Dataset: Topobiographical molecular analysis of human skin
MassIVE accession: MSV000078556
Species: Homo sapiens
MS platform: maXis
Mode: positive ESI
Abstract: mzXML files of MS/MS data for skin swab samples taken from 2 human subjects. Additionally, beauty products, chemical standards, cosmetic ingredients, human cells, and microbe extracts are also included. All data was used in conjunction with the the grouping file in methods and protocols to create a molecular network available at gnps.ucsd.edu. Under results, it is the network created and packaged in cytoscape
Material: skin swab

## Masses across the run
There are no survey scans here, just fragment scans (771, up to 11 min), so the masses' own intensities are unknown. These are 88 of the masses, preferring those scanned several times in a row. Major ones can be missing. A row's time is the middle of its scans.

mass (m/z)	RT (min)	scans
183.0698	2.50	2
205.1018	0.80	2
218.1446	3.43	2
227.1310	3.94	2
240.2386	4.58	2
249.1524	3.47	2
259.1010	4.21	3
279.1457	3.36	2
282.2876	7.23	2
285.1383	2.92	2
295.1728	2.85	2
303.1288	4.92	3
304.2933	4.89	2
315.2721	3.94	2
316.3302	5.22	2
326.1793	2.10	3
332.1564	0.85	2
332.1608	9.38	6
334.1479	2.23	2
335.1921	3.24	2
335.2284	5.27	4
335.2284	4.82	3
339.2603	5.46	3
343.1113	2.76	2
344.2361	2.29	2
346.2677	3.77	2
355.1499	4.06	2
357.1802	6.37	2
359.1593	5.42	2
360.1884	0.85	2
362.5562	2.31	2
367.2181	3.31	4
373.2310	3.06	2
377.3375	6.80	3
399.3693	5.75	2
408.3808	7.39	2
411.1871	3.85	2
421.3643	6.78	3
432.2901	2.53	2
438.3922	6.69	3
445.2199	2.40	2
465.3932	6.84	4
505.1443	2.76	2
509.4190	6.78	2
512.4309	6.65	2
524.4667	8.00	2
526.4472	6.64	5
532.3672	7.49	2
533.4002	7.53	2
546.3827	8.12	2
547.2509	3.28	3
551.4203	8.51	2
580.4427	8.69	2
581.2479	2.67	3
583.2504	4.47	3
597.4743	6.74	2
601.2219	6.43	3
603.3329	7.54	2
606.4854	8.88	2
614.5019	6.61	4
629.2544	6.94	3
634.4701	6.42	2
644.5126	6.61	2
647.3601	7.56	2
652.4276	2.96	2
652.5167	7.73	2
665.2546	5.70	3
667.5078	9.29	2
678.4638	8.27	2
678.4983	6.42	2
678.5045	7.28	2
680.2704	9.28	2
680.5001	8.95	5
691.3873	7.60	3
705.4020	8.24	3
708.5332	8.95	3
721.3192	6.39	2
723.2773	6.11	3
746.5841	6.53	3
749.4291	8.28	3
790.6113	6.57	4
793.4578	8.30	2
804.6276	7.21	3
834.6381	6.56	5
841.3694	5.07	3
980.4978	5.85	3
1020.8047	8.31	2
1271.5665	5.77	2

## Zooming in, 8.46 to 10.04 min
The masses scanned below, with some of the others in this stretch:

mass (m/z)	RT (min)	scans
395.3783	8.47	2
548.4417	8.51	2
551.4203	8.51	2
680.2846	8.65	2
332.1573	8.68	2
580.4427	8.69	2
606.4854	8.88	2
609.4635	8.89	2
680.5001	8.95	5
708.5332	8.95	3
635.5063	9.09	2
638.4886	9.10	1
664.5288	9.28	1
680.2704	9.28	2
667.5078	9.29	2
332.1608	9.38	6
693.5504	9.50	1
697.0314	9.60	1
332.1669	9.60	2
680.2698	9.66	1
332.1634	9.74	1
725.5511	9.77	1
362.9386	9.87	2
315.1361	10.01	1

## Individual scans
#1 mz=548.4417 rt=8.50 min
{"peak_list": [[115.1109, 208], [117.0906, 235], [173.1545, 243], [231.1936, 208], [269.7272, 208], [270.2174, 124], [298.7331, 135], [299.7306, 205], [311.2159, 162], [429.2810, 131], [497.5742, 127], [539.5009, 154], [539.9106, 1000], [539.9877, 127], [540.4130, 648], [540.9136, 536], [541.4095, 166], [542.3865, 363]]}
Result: Tentative composition C30H60NO7+. The selected precursor is its M+2 isotope peak.

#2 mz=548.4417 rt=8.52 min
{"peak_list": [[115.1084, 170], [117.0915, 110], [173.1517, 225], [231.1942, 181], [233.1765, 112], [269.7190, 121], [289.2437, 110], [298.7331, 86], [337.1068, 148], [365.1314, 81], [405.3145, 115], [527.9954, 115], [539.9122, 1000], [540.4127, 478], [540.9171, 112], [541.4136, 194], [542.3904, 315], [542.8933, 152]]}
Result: Tentative composition C30H60NO7+. The selected precursor is its M+2 isotope peak.

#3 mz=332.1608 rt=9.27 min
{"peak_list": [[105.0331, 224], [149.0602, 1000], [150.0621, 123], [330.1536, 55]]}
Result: Ion C16H27ClNO4+, likely [M+NH4]+ of C16H23ClO4; structure open. A better scan would help confirm this.
Ranked candidates for C16H23ClO4 [M+NH4]+:
- O=C(OCCOCCOCCCCCCl)c1ccccc1 (in silico): 0.15
- not listed: 0.85

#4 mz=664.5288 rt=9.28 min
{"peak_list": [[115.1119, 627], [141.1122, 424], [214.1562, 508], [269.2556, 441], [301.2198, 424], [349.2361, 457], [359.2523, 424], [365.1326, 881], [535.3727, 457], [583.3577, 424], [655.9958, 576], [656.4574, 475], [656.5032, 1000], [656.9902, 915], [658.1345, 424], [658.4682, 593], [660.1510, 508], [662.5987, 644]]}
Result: Tentative composition C36H74NO9+. A better scan would help confirm this.

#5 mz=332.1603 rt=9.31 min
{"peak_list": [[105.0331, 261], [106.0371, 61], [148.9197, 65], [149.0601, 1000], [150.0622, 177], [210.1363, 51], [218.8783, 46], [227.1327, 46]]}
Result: Ion C16H27ClNO4+, likely [M+NH4]+ of C16H23ClO4; structure open. A better scan would help confirm this.
Ranked candidates for C16H23ClO4 [M+NH4]+:
- O=C(OCCOCCOCCCCCCl)c1ccccc1 (in silico): 0.17
- not listed: 0.83

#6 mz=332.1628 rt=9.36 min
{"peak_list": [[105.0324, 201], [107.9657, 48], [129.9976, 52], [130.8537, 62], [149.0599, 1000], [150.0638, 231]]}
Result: Ion C16H27ClNO4+, likely [M+NH4]+ of C16H23ClO4; structure open. A better scan would help confirm this.
Ranked candidates for C16H23ClO4 [M+NH4]+:
- O=C(OCCOCCOCCCCCCl)c1ccccc1 (in silico): 0.17
- not listed: 0.83

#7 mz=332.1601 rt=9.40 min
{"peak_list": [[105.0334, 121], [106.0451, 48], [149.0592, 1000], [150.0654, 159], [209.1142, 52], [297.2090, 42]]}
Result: Ion C16H27ClNO4+, likely [M+NH4]+ of C16H23ClO4; structure open. A better scan would help confirm this.
Ranked candidates for C16H23ClO4 [M+NH4]+:
- O=C(OCCOCCOCCCCCCl)c1ccccc1 (in silico): 0.14
- not listed: 0.86

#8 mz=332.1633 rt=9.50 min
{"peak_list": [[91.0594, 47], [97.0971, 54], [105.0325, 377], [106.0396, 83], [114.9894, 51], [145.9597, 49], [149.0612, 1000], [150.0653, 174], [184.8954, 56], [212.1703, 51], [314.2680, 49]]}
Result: Tentative composition C16H27ClNO4+. A better scan would help confirm this.

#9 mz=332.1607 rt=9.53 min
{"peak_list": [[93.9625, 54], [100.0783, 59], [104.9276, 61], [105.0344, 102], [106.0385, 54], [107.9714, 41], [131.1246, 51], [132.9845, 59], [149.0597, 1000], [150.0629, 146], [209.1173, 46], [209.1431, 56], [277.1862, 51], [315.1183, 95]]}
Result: Ion C16H27ClNO4+, likely [M+NH4]+ of C16H23ClO4; structure open. A better scan would help confirm this.
Ranked candidates for C16H23ClO4 [M+NH4]+:
- O=C(OCCOCCOCCCCCCl)c1ccccc1 (in silico): 0.17
- not listed: 0.83

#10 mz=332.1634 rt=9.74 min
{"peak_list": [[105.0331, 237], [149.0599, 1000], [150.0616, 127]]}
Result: Tentative composition C16H27ClNO4+. A better scan would help confirm this.
Ranked candidates for C16H23ClO4 [M+NH4]+:
- O=C(OCCOCCOCCCCCCl)c1ccccc1 (in silico): 0.14
- not listed: 0.86

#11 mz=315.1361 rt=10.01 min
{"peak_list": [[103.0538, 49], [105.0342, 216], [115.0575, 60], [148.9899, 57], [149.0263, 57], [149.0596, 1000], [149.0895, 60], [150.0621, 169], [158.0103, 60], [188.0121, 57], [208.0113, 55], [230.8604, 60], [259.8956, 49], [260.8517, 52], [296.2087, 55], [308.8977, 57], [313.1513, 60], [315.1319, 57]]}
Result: Tentative composition C16H24ClO4+. This ion alone may not settle the call.

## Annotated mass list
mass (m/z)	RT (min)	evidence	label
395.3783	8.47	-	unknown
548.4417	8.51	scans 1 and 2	perhaps an isotope peak of C30H60NO7+
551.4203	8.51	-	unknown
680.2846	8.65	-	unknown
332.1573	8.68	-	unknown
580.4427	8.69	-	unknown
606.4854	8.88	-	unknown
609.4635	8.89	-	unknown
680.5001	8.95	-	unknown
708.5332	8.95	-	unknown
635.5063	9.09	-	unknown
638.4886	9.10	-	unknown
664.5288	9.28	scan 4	tentatively C36H74NO9+
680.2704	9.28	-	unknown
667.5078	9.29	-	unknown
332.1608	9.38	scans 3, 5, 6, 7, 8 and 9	probably C16H23ClO4 [M+NH4]+
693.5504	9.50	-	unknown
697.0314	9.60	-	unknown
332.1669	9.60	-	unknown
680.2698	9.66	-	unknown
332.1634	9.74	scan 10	tentatively C16H27ClNO4+
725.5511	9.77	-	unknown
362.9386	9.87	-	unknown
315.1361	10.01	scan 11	tentatively C16H24ClO4+